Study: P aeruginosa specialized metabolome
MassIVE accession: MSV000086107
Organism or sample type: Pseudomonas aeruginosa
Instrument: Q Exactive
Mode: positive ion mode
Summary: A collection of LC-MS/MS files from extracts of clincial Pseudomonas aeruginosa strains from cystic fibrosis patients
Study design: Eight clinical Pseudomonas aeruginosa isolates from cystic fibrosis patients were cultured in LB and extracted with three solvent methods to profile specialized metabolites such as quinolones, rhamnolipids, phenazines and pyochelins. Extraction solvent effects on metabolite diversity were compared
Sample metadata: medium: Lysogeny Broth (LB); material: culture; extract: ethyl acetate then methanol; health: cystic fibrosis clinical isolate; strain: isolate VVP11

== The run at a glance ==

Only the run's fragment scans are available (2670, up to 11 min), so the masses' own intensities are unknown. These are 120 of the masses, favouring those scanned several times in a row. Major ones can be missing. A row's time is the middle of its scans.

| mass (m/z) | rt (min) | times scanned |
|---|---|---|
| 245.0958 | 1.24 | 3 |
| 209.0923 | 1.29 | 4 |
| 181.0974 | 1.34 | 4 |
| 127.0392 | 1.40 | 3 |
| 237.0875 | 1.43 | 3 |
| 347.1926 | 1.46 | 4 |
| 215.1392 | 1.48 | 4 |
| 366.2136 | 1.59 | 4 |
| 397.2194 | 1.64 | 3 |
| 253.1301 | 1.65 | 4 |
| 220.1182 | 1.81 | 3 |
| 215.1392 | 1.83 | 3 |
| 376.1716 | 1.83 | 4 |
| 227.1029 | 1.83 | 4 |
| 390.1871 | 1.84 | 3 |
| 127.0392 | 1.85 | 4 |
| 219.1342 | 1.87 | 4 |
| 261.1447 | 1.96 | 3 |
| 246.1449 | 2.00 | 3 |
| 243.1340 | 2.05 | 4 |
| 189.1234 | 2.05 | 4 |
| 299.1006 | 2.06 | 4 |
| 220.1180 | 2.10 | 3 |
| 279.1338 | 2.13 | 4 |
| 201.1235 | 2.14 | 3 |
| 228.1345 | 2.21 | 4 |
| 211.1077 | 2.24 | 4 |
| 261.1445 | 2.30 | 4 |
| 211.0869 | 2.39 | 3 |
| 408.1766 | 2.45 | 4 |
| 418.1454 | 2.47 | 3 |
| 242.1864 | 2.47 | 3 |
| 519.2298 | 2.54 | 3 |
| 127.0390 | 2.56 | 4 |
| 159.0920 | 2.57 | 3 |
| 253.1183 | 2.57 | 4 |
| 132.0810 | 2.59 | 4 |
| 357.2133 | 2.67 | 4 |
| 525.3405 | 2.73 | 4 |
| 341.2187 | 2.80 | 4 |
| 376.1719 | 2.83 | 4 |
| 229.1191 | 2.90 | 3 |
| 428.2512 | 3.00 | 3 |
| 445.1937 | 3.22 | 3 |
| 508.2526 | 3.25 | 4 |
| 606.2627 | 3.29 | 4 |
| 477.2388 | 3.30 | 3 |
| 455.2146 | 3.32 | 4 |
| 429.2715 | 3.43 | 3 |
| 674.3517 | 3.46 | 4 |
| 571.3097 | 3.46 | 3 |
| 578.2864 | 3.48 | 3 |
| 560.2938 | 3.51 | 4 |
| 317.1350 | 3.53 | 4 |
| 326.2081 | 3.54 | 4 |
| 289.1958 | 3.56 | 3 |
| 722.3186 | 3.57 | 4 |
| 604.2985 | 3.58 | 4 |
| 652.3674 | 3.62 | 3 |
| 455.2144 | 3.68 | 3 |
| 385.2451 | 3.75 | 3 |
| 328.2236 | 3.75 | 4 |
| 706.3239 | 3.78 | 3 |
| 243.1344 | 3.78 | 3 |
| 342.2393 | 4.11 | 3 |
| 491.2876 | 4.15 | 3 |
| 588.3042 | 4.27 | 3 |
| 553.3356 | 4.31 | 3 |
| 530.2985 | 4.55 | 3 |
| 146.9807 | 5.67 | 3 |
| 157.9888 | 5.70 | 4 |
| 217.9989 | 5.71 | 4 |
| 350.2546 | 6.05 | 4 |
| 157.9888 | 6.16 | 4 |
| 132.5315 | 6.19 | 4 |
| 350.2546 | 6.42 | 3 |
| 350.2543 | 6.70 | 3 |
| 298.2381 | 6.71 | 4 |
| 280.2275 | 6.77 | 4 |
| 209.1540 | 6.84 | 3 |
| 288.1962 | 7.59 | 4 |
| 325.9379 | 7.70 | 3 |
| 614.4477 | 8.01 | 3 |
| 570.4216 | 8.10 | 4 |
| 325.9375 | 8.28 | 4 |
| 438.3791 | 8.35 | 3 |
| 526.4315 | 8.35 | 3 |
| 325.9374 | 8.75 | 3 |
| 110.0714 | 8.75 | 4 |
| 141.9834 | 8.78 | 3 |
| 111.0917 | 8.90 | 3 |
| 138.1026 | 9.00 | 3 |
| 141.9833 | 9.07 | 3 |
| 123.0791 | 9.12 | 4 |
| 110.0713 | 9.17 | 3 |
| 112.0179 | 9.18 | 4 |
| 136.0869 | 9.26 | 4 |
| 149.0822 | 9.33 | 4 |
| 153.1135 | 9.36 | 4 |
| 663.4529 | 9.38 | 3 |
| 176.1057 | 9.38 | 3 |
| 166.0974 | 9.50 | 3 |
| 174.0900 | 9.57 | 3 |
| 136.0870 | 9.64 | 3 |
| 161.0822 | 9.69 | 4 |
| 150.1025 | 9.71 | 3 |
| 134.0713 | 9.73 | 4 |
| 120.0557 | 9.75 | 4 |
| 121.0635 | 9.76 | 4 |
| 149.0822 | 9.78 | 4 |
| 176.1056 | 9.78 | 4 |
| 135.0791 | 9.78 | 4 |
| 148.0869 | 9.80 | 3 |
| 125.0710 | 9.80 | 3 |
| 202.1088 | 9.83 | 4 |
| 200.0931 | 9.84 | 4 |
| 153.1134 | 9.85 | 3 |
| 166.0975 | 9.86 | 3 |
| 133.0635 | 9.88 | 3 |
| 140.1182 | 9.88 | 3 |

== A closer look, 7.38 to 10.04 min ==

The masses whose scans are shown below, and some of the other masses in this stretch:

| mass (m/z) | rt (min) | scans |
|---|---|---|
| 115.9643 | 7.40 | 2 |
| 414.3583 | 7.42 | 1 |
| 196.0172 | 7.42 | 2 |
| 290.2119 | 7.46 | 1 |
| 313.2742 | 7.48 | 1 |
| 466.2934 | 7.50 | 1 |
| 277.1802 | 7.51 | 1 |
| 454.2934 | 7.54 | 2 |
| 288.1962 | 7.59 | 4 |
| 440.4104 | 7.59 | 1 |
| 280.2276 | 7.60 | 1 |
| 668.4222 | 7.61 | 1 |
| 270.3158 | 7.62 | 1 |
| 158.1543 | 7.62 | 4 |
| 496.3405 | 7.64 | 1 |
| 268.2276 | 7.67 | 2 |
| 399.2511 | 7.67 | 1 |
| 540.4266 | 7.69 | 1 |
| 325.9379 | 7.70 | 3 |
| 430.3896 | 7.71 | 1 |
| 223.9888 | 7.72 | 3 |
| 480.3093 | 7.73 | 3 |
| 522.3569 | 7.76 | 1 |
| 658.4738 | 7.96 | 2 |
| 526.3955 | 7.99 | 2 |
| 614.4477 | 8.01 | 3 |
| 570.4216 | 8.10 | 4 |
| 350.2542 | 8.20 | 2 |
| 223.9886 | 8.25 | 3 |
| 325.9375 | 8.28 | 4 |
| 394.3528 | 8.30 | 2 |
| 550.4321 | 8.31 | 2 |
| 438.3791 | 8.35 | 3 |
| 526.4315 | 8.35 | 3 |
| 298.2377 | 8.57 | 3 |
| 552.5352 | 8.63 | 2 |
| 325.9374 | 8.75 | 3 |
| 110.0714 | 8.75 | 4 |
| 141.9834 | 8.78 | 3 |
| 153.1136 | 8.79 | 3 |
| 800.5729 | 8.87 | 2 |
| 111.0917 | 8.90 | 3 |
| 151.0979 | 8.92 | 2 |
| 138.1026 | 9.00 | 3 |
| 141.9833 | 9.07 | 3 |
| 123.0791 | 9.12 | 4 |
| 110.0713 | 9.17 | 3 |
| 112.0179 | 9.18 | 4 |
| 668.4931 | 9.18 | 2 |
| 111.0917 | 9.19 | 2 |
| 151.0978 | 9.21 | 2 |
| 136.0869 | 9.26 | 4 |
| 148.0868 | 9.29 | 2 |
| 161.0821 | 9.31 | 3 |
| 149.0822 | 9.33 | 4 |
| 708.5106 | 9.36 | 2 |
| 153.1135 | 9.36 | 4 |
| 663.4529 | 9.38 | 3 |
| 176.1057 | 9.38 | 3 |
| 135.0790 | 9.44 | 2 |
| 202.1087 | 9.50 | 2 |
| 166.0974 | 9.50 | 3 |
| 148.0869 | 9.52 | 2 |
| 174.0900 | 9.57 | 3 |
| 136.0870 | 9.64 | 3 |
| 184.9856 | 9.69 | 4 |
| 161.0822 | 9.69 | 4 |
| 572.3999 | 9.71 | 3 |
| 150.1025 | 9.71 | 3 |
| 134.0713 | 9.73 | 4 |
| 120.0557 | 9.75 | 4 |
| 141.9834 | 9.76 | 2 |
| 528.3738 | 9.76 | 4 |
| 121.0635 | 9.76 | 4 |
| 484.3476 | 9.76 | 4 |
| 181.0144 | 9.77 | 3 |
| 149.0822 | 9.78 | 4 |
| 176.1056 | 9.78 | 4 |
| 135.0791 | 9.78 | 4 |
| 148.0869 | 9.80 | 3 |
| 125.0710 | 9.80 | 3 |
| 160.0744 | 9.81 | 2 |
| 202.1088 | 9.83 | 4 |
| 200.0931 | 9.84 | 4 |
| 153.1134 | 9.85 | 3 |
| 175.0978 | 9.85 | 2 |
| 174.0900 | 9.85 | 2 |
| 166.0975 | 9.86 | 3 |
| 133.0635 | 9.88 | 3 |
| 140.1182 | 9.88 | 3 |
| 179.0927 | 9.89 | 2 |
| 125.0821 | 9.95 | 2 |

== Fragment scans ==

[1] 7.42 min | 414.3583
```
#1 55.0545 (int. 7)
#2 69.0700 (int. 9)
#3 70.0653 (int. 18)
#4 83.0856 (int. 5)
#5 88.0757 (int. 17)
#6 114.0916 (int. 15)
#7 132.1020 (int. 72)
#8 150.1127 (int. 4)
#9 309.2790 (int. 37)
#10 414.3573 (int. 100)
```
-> Composition C24H48NO4+; not identified further.
Assigned peaks:
- 55.0545 C4H7+
- 69.0700 C5H9+
- 70.0653 C4H8N+
- 83.0856 C6H11+
- 88.0757 C4H10NO+
- 114.0916 C6H12NO+
- 132.1020 C6H14NO2+
- 150.1127 C6H16NO3+
- 309.2790 C20H37O2+
- 414.3573 C24H48NO4+ (precursor)

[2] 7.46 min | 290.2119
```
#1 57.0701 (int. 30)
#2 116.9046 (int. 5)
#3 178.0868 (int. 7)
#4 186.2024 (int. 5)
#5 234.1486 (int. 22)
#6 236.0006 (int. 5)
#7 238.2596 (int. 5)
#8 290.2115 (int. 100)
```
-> Composition C18H28NO2+; not identified further.
Assigned peaks:
- 57.0701 C4H9+
- 178.0868 C10H12NO2+
- 234.1486 C14H20NO2+
- 290.2115 C18H28NO2+ (precursor)

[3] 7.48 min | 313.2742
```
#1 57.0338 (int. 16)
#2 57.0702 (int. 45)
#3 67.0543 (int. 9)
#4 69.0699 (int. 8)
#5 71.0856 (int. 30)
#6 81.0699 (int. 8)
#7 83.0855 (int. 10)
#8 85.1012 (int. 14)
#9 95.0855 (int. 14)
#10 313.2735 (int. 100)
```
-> Composition C19H37O3+; not identified further. Likely class: Glycerolipids. Possibly formed in the source.
Assigned peaks:
- 57.0338 C3H5O+
- 57.0702 C4H9+
- 67.0543 C5H7+
- 69.0699 C5H9+
- 71.0856 C5H11+
- 81.0699 C6H9+
- 83.0855 C6H11+
- 85.1012 C6H13+
- 95.0855 C7H11+
- 313.2735 C19H37O3+ (precursor)

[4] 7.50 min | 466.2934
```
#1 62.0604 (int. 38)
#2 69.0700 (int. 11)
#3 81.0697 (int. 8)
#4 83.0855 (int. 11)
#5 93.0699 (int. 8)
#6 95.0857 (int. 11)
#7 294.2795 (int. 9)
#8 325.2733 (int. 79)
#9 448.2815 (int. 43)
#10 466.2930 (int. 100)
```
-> Level 3: LPE 17:1 | C22H44NO7P | [M+H]+.
Assigned peaks:
- 62.0604 C2H8NO+
- 69.0700 C5H9+
- 81.0697 C6H9+
- 83.0855 C6H11+
- 93.0699 C7H9+
- 95.0857 C7H11+
- 294.2795 C19H36NO+
- 325.2733 C20H37O3+
- 448.2815 C22H43NO6P+
- 466.2930 C22H45NO7P+ (precursor)

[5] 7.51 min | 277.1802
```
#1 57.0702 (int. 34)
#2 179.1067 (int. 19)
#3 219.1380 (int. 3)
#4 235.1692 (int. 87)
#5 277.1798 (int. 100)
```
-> Composition C17H25O3+; not identified further.
Assigned peaks:
- 57.0702 C4H9+
- 179.1067 C11H15O2+
- 219.1380 C14H19O2+
- 235.1692 C15H23O2+
- 277.1798 C17H25O3+ (precursor)

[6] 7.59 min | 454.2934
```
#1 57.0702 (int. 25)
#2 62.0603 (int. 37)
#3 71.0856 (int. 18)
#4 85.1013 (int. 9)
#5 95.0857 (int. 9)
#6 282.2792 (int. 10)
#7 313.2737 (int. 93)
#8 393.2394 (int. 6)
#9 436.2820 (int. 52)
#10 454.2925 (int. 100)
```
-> Level 3: LPE 16:0 | C21H44NO7P | [M+H]+. The spectrum gives chain length, not branching or attachment site.
Assigned peaks:
- 57.0702 C4H9+
- 62.0603 C2H8NO+
- 71.0856 C5H11+
- 85.1013 C6H13+
- 95.0857 C7H11+
- 282.2792 C18H36NO+
- 313.2737 C19H37O3+
- 393.2394 C19H38O6P+
- 436.2820 C21H43NO6P+
- 454.2925 C21H45NO7P+ (precursor)

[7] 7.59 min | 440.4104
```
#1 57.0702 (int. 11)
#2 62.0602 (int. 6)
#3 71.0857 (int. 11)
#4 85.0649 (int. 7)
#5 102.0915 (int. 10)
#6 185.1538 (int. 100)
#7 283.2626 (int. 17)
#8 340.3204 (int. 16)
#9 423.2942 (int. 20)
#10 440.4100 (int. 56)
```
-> Tentative composition C27H54NO3+.
Assigned peaks:
- 57.0702 C4H9+
- 62.0602 C2H8NO+
- 71.0857 C5H11+
- 85.0649 C5H9O+
- 102.0915 C5H12NO+
- 185.1538 C11H21O2+
- 283.2626 C18H35O2+
- 340.3204 C21H42NO2+
- 440.4100 C27H54NO3+ (precursor)

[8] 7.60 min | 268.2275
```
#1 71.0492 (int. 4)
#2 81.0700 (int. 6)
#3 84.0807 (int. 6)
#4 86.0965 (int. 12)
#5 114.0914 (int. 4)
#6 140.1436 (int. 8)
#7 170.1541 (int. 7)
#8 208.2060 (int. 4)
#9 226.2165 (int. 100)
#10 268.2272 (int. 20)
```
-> Composition C16H30NO2+; not identified further.
Assigned peaks:
- 71.0492 C4H7O+
- 81.0700 C6H9+
- 84.0807 C5H10N+
- 86.0965 C5H12N+
- 114.0914 C6H12NO+
- 140.1436 C9H18N+
- 170.1541 C10H20NO+
- 226.2165 C14H28NO+
- 268.2272 C16H30NO2+ (precursor)

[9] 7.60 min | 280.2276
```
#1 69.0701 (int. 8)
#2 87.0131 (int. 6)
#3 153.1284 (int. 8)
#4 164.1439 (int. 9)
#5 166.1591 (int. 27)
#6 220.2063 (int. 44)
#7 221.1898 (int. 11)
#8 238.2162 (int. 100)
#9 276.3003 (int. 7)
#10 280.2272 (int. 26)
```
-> Composition C17H30NO2+; not identified further.
Assigned peaks:
- 69.0701 C5H9+
- 153.1284 C10H17O+
- 164.1439 C11H18N+
- 166.1591 C11H20N+
- 220.2063 C15H26N+
- 221.1898 C15H25O+
- 238.2162 C15H28NO+
- 280.2272 C17H30NO2+ (precursor)

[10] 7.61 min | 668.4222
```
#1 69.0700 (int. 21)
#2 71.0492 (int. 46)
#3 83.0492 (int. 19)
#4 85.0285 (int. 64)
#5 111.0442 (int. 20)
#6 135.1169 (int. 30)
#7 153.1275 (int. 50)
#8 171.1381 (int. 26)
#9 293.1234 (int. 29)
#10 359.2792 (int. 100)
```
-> C32H62NO13+; most likely C32H58O13 as [M+NH4]+. No structure assigned.
Possible structures for C32H58O13 [M+NH4]+ (probability):
- 0.33 Rha-Rha-C10-C10, CCCCCCCC(CC(=O)O)OC(=O)CC(CCCCCCC)OC1OC(C)C(O)C(O)C1OC1OC(C)C(O)C(O)C1O
- 0.06 CCCCCCCC(CC(=O)O)OC(=O)CC(CCCCCCC)OC1OC(C)C(O)C(OC2OC(C)C(O)C(O)C2O)C1O
- 0.61 other
Assigned peaks:
- 69.0700 C5H9+
- 71.0492 C4H7O+
- 83.0492 C5H7O+
- 85.0285 C4H5O2+
- 111.0442 C6H7O2+
- 135.1169 C10H15+
- 153.1275 C10H17O+
- 171.1381 C10H19O2+
- 293.1234 C12H21O8+
- 359.2792 C20H39O5+

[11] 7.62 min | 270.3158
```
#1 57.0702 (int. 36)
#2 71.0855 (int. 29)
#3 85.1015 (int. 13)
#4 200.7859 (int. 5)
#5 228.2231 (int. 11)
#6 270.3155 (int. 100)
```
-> Composition C18H40N+; not identified further. Likely class: Organonitrogen compounds.
Assigned peaks:
- 57.0702 C4H9+
- 71.0855 C5H11+
- 85.1015 C6H13+
- 270.3155 C18H40N+ (precursor)

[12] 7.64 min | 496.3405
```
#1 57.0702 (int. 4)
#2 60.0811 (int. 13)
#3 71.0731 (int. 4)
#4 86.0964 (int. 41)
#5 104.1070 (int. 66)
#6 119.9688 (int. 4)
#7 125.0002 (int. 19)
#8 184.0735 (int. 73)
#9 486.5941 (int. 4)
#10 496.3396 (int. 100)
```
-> Fragments are those of a lysophosphatidylcholine. Mass fits LPC 16:0, C24H50NO7P, as [M+H]+.
Assigned peaks:
- 57.0702 C4H9+
- 60.0811 C3H10N+
- 86.0964 C5H12N+
- 104.1070 C5H14NO+
- 125.0002 C2H6O4P+
- 184.0735 C5H15NO4P+
- 496.3396 C24H51NO7P+ (precursor)

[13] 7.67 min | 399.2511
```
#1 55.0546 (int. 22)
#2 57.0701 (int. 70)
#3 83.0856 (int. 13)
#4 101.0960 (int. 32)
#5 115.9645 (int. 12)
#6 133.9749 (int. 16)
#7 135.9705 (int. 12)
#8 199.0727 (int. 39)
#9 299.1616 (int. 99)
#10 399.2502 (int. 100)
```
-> Level 2: Tri(butoxyethyl)phosphate | C18H39O7P | [M+H]+ | CCCCOCCOP(=O)(OCCOCCCC)OCCOCCCC A positional isomer or stereoisomer could give the same spectrum.
Assigned peaks:
- 55.0546 C4H7+
- 57.0701 C4H9+
- 83.0856 C6H11+
- 101.0960 C6H13O+
- 199.0727 C6H16O5P+
- 299.1616 C12H28O6P+
- 399.2502 C18H40O7P+ (precursor)

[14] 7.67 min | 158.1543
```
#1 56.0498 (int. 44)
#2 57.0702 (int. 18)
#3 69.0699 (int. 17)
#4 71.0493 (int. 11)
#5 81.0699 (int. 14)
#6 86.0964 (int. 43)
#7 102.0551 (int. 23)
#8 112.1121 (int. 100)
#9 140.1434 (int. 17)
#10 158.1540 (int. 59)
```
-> C9H20NO+; most likely C9H19NO as [M+H]+. No structure assigned.
Assigned peaks:
- 56.0498 C3H6N+
- 57.0702 C4H9+
- 69.0699 C5H9+
- 71.0493 C4H7O+
- 81.0699 C6H9+
- 86.0964 C5H12N+
- 112.1121 C7H14N+
- 140.1434 C9H18N+
- 158.1540 C9H20NO+ (precursor)

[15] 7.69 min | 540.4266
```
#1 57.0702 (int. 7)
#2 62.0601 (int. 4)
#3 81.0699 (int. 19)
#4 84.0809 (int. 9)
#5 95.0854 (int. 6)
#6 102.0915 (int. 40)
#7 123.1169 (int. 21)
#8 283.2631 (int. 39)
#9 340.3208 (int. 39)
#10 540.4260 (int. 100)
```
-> Composition C31H58NO6+; not identified further. Likely class: Fatty Acyls.
Assigned peaks:
- 57.0702 C4H9+
- 62.0601 C2H8NO+
- 81.0699 C6H9+
- 84.0809 C5H10N+
- 95.0854 C7H11+
- 102.0915 C5H12NO+
- 123.1169 C9H15+
- 283.2631 C18H35O2+
- 340.3208 C21H42NO2+
- 540.4260 C31H58NO6+ (precursor)

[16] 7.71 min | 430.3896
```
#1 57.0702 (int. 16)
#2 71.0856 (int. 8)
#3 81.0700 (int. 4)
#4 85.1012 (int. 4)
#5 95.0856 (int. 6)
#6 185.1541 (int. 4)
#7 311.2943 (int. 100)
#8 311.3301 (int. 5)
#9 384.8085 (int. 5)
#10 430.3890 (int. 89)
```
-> Composition C25H52NO4+; not identified further. Likely class: Fatty Acyls.
Possible structures for C25H52NO4 [M]+ (probability):
- 0.36 bis(2-hydroxyethyl)-methyl-(2-octadecanoyloxyethyl)azanium, CCCCCCCCCCCCCCCCCC(=O)OCC[N+](C)(CCO)CCO
- 0.64 other
Assigned peaks:
- 57.0702 C4H9+
- 71.0856 C5H11+
- 85.1012 C6H13+
- 95.0856 C7H11+
- 311.2943 C20H39O2+
- 311.3301 C21H43O+
- 430.3890 C25H52NO4+ (precursor)

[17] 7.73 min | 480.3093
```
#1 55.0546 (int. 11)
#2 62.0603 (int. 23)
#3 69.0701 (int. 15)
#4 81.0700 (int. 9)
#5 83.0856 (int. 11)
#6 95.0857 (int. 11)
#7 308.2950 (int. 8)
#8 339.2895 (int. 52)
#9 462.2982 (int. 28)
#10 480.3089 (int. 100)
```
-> Level 3: LPE 18:1 | C23H46NO7P | [M+H]+. The chain is known only by its carbons and double bonds.
Assigned peaks:
- 55.0546 C4H7+
- 62.0603 C2H8NO+
- 69.0701 C5H9+
- 81.0700 C6H9+
- 83.0856 C6H11+
- 95.0857 C7H11+
- 308.2950 C20H38NO+
- 339.2895 C21H39O3+
- 462.2982 C23H45NO6P+
- 480.3089 C23H47NO7P+ (precursor)

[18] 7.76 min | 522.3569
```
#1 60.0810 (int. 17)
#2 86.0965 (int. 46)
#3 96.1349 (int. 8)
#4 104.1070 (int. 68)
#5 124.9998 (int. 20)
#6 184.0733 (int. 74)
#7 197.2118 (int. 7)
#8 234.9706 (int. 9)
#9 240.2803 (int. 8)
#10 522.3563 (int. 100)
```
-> [M+H]+ of LPC 18:1, C26H52NO7P (rule-based lipid annotation). Double-bond position and branching are not determined.
Assigned peaks:
- 60.0810 C3H10N+
- 86.0965 C5H12N+
- 104.1070 C5H14NO+
- 124.9998 C2H6O4P+
- 184.0733 C5H15NO4P+
- 522.3563 C26H53NO7P+ (precursor)

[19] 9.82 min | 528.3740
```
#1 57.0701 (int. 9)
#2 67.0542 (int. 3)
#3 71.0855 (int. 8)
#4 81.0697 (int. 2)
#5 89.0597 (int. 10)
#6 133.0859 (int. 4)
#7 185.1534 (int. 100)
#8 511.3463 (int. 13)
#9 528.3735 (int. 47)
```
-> Tentatively CCCCCCCCC(=O)OCCOCCOCCOCCOCCOCCOCCOCCO (C25H50O10, [M+NH4]+).
Possible structures for C25H50O10 [M+NH4]+ (probability):
- 0.66 CCCCCCCCC(=O)OCCOCCOCCOCCOCCOCCOCCOCCO
- 0.34 other
Assigned peaks:
- 57.0701 C4H9+
- 71.0855 C5H11+
- 89.0597 C4H9O2+
- 133.0859 C6H13O3+
- 185.1534 C11H21O2+
- 511.3463 C25H51O10+
- 528.3735 C25H54NO10+ (precursor)

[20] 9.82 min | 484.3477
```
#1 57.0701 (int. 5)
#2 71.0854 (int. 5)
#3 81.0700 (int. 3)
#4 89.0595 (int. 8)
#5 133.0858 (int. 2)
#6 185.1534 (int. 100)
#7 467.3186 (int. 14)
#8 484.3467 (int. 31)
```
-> [M+NH4]+ of C23H46O9, probably CCCCCCCCC(=O)OCCOCCOCCOCCOCCOCCOCCO. Likely class: Fatty Acyls.
Possible structures for C23H46O9 [M+NH4]+ (probability):
- 0.72 CCCCCCCCC(=O)OCCOCCOCCOCCOCCOCCOCCO
- 0.28 other
Assigned peaks:
- 57.0701 C4H9+ from *CCCC
- 71.0854 C5H11+ from *CCCCC
- 89.0595 C4H9O2+ from *CCOCCO
- 185.1534 C11H21O2+ from *CCOC(=O)CCCCCCCC
- 484.3467 C23H50NO9+ (precursor)

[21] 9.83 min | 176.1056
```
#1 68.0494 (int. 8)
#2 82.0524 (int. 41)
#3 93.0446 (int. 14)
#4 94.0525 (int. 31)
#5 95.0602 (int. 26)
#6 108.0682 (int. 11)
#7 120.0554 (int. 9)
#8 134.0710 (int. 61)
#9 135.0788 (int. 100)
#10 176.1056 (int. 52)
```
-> By mass alone: 134.0710 C7H8N3+, 120.0554 C6H6N3+, 68.0494 C4H6N+.

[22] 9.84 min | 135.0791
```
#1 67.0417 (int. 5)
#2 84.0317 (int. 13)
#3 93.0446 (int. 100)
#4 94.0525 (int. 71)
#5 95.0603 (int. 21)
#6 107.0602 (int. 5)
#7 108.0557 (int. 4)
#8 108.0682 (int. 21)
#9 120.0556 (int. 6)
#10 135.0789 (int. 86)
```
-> Losses from the precursor: HCN to 108.0682. By mass alone: 120.0556 C6H6N3+, 107.0602 C6H7N2+, 95.0603 C5H7N2+, 93.0446 C5H5N2+.

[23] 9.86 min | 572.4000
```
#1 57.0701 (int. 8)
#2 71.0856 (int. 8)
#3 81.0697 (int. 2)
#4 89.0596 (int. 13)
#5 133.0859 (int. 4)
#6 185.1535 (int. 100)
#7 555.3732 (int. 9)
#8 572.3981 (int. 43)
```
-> [M+NH4]+ of C27H54O11, probably CCCCCCCCC(=O)OCCOCCOCCOCCOCCOCCOCCOCCOCCO. Likely class: Fatty Acyls.
Possible structures for C27H54O11 [M+NH4]+ (probability):
- 0.71 CCCCCCCCC(=O)OCCOCCOCCOCCOCCOCCOCCOCCOCCO
- 0.29 other
Assigned peaks:
- 57.0701 C4H9+ from *CCCC
- 71.0856 C5H11+ from *CCCCC
- 89.0596 C4H9O2+ from *CCOCCO
- 133.0859 C6H13O3+ from *CCOCCOCCO
- 185.1535 C11H21O2+ from *CCOC(=O)CCCCCCCC
- 555.3732 C27H55O11+
- 572.3981 C27H58NO11+ (precursor)

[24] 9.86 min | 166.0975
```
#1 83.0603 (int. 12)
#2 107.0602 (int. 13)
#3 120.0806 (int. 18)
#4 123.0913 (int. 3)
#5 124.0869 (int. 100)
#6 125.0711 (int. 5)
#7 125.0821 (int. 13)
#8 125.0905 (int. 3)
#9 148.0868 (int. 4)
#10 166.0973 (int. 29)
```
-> C8H12N3O+; most likely C8H11N3O as [M+H]+. No structure assigned.
Possible structures for C8H11N3O [M+H]+ (probability):
- 0.09 N-(2,5-dimethylpyrimidin-4-yl)acetamide, CC(=O)Nc1nc(C)ncc1C (in silico)
- 0.04 CC(=O)Nc1cnc(C)nc1C (in silico)
- 0.04 CC(=O)Nc1nc(C)cnc1C (in silico)
- 0.83 other
Assigned peaks:
- 83.0603 C4H7N2+
- 107.0602 C6H7N2+
- 124.0869 C6H10N3+
- 125.0711 C6H9N2O+
- 148.0868 C8H10N3+
- 166.0973 C8H12N3O+ (precursor)

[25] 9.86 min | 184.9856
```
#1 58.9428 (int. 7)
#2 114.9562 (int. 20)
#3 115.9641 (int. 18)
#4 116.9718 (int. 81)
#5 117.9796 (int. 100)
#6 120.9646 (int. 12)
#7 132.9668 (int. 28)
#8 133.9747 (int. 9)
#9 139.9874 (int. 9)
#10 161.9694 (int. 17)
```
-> Likely inorganic or metal-containing ion.

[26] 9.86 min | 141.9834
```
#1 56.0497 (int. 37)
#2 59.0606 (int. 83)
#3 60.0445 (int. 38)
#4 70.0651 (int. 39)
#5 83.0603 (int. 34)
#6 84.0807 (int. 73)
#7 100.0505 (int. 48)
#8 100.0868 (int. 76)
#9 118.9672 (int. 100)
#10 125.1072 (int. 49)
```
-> Unknown.

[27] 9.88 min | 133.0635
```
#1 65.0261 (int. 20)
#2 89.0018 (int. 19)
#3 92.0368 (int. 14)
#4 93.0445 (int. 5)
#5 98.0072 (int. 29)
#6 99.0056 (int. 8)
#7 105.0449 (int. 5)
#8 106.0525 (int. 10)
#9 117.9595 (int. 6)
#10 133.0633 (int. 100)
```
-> Losses from the precursor: HCN to 106.0525. By mass alone: 105.0449 C6H5N2+, 93.0445 C5H5N2+.

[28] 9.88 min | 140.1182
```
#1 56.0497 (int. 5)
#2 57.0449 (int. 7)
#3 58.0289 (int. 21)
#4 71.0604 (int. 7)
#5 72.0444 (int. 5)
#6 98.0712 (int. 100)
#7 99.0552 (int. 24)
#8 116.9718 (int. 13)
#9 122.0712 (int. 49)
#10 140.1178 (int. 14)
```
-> Composition C7H14N3+; not identified further.

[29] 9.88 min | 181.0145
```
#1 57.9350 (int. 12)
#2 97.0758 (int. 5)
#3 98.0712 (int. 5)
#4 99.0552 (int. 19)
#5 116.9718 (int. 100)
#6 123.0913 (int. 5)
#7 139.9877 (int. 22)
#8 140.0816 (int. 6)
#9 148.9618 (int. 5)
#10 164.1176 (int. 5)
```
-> Likely inorganic or metal-containing ion.

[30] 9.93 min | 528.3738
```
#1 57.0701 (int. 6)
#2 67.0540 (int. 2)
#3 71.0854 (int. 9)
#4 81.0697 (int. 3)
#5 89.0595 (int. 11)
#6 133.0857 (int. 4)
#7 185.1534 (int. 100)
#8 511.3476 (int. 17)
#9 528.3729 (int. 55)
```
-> Tentatively CCCCCCCCC(=O)OCCOCCOCCOCCOCCOCCOCCOCCO (C25H50O10, [M+NH4]+). Likely class: Fatty Acyls.
Possible structures for C25H50O10 [M+NH4]+ (probability):
- 0.66 CCCCCCCCC(=O)OCCOCCOCCOCCOCCOCCOCCOCCO
- 0.34 other
Assigned peaks:
- 57.0701 C4H9+
- 71.0854 C5H11+
- 89.0595 C4H9O2+
- 133.0857 C6H13O3+
- 185.1534 C11H21O2+
- 511.3476 C25H51O10+
- 528.3729 C25H54NO10+ (precursor)

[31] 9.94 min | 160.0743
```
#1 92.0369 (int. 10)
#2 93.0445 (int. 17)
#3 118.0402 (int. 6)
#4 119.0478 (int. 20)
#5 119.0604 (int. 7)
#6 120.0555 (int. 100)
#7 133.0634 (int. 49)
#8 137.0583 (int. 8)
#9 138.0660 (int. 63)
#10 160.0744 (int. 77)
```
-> Losses from the precursor: HCN to 133.0634. By mass alone: 120.0555 C6H6N3+, 119.0604 C7H7N2+, 118.0402 C6H4N3+, 93.0445 C5H5N2+.

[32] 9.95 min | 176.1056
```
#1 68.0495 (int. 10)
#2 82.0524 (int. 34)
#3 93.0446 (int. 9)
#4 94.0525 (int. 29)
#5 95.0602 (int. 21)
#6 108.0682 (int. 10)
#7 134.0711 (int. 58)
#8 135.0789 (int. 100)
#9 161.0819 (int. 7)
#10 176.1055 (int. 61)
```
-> By mass alone: 134.0711 C7H8N3+, 68.0495 C4H6N+.

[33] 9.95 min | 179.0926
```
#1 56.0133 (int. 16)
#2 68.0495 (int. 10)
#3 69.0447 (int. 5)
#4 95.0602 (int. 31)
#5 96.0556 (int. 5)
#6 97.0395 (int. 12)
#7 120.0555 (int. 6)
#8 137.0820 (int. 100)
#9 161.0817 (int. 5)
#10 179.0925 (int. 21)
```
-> C8H11N4O+; most likely C8H10N4O as [M+H]+. No structure assigned. Likely class: Azoles.
Possible structures for C8H10N4O [M+H]+ (probability):
- 0.11 5-methyl-3-[(4-methylpyrazol-1-yl)methyl]-1,2,4-oxadiazole, Cc1cnn(Cc2noc(C)n2)c1
- 0.05 5-methyl-3-[(5-methylpyrazol-1-yl)methyl]-1,2,4-oxadiazole, Cc1nc(Cn2nccc2C)no1
- 0.04 5-methyl-3-[(3-methylpyrazol-1-yl)methyl]-1,2,4-oxadiazole, Cc1ccn(Cc2noc(C)n2)n1
- 0.80 other
Assigned peaks:
- 56.0133 C2H2NO+
- 68.0495 C4H6N+
- 69.0447 C3H5N2+
- 95.0602 C5H7N2+
- 96.0556 C4H6N3+
- 97.0395 C4H5N2O+
- 120.0555 C6H6N3+
- 137.0820 C6H9N4+
- 161.0817 C8H9N4+
- 179.0925 C8H11N4O+ (precursor)

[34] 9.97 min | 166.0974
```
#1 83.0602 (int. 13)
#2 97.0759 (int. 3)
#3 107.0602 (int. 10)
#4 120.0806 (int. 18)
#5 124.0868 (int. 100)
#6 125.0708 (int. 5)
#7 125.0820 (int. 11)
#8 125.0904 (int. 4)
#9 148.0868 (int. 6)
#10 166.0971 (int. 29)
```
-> C8H12N3O+; most likely C8H11N3O as [M+H]+. No structure assigned.
Possible structures for C8H11N3O [M+H]+ (probability):
- 0.09 N-(2,5-dimethylpyrimidin-4-yl)acetamide, CC(=O)Nc1nc(C)ncc1C (in silico)
- 0.04 CC(=O)Nc1cnc(C)nc1C (in silico)
- 0.04 CC(=O)Nc1nc(C)cnc1C (in silico)
- 0.83 other
Assigned peaks:
- 83.0602 C4H7N2+
- 107.0602 C6H7N2+
- 124.0868 C6H10N3+
- 125.0708 C6H9N2O+
- 148.0868 C8H10N3+
- 166.0971 C8H12N3O+ (precursor)

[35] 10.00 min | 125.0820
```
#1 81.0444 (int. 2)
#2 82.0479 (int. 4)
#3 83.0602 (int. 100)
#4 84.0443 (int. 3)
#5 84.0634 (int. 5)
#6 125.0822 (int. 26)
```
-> C5H9N4+; most likely C5H8N4 as [M+H]+. No structure assigned.
Possible structures (probability):
- 0.07 5-methylpyrimidine-2,4-diamine, Cc1cnc(N)nc1N as [M+H]+
- 0.05 6-methylpyrimidine-2,4-diamine, Cc1cc(N)nc(N)n1 as [M+H]+
- 0.03 1-methylpyrimidin-1-ium-2,4-diamine, C[n+]1ccc(N)nc1N as [M+H]+
- 0.85 other
Assigned peaks:
- 83.0602 C4H7N2+
- 125.0822 C5H9N4+ (precursor)

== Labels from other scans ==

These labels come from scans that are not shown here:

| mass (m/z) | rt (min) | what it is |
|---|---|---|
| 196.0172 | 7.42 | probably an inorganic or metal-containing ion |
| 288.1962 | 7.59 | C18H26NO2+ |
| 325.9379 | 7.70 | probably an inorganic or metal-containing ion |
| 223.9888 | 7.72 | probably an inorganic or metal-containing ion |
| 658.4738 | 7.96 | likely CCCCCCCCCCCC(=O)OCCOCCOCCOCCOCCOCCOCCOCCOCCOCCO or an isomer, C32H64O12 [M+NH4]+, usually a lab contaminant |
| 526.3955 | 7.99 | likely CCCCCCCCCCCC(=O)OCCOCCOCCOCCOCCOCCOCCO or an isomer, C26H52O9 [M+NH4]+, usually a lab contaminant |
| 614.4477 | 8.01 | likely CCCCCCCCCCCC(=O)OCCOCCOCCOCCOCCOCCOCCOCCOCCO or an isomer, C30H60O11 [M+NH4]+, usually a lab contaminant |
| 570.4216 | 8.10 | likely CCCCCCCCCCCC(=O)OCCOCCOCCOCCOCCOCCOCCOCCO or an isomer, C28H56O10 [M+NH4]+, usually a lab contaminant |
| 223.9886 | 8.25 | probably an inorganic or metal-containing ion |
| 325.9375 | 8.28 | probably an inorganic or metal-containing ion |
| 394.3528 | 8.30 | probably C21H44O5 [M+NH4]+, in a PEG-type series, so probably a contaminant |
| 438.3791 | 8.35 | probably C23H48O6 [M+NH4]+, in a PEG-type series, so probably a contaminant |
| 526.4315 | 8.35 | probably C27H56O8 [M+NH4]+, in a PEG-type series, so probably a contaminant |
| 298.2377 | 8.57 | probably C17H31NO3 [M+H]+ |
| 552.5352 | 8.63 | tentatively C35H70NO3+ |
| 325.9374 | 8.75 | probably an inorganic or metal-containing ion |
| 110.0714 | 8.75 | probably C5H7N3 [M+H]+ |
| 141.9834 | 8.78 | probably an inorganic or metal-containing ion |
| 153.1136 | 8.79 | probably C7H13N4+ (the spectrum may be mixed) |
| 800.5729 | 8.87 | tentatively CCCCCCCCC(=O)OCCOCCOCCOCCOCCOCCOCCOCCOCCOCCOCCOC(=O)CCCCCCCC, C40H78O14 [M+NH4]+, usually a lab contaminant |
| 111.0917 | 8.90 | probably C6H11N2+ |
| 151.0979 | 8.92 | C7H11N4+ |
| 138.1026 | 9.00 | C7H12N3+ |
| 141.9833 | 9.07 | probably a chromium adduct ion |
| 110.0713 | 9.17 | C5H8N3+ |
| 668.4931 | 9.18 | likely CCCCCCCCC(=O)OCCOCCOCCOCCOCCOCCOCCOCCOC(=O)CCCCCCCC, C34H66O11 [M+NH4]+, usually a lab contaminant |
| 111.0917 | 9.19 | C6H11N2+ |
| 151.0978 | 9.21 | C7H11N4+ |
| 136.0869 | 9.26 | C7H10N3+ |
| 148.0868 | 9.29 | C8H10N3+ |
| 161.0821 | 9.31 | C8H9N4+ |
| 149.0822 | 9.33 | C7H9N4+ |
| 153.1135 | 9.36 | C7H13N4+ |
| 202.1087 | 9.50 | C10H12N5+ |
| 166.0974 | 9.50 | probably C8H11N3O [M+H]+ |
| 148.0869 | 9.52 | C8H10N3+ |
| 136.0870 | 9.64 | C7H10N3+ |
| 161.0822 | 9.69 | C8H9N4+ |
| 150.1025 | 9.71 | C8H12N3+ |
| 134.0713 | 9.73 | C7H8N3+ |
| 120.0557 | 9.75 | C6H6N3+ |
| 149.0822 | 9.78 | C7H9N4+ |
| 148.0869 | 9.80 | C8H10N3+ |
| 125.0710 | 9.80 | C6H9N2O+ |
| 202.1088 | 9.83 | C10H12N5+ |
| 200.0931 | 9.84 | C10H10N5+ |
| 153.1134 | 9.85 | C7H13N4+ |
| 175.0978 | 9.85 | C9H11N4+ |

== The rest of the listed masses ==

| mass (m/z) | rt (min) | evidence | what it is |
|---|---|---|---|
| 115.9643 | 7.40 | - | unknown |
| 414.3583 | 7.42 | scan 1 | C24H48NO4+ |
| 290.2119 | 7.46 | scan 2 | C18H28NO2+ |
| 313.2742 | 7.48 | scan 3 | C19H37O3+ |
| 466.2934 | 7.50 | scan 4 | LPE 17:1, C22H44NO7P [M+H]+ |
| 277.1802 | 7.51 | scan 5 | C17H25O3+ |
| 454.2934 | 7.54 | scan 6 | LPE 16:0, C21H44NO7P [M+H]+ |
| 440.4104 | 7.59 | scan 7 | tentatively C27H54NO3+ |
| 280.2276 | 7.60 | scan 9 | C17H30NO2+ |
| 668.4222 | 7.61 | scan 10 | probably C32H58O13 [M+NH4]+ |
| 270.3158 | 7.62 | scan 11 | C18H40N+ |
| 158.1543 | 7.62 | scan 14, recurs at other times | probably C9H19NO [M+H]+ (perhaps background, or a peak's tail) |
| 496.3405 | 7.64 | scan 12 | LPC 16:0, C24H50NO7P [M+H]+ |
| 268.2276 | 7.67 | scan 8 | C16H30NO2+ |
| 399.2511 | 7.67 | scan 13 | putatively Tri(butoxyethyl)phosphate, C18H39O7P [M+H]+, usually a lab contaminant |
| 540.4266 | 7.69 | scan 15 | C31H58NO6+ |
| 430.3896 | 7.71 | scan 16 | C25H52NO4+ |
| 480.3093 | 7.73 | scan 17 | LPE 18:1, C23H46NO7P [M+H]+ |
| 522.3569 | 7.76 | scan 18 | LPC 18:1, C26H52NO7P [M+H]+ |
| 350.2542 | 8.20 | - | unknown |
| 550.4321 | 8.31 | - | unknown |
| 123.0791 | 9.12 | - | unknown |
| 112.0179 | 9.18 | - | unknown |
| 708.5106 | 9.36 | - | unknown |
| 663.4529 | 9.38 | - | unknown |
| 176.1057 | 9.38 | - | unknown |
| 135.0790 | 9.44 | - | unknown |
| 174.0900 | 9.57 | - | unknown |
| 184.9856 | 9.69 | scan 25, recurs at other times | probably an inorganic or metal-containing ion (perhaps background, or a peak's tail) |
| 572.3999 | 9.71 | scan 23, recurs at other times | likely CCCCCCCCC(=O)OCCOCCOCCOCCOCCOCCOCCOCCOCCO, C27H54O11 [M+NH4]+, usually a lab contaminant (perhaps background, or a peak's tail) |
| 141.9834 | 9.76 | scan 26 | unknown |
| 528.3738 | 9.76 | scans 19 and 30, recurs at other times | tentatively CCCCCCCCC(=O)OCCOCCOCCOCCOCCOCCOCCOCCO, C25H50O10 [M+NH4]+, usually a lab contaminant (perhaps background, or a peak's tail) |
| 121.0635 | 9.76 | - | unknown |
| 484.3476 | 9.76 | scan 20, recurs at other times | likely CCCCCCCCC(=O)OCCOCCOCCOCCOCCOCCOCCO, C23H46O9 [M+NH4]+, usually a lab contaminant (perhaps background, or a peak's tail) |
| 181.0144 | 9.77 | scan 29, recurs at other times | probably an inorganic or metal-containing ion (perhaps background, or a peak's tail) |
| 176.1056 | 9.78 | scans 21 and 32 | unknown |
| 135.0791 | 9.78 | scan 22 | unknown |
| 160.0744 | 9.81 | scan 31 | unknown |
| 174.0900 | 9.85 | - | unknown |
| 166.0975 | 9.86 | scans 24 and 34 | probably C8H11N3O [M+H]+ |
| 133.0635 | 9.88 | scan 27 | unknown |
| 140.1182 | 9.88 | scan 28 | probably C7H14N3+ |
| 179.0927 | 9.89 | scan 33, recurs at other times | probably C8H10N4O [M+H]+ (perhaps background, or a peak's tail) |
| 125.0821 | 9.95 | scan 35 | probably C5H8N4 [M+H]+ |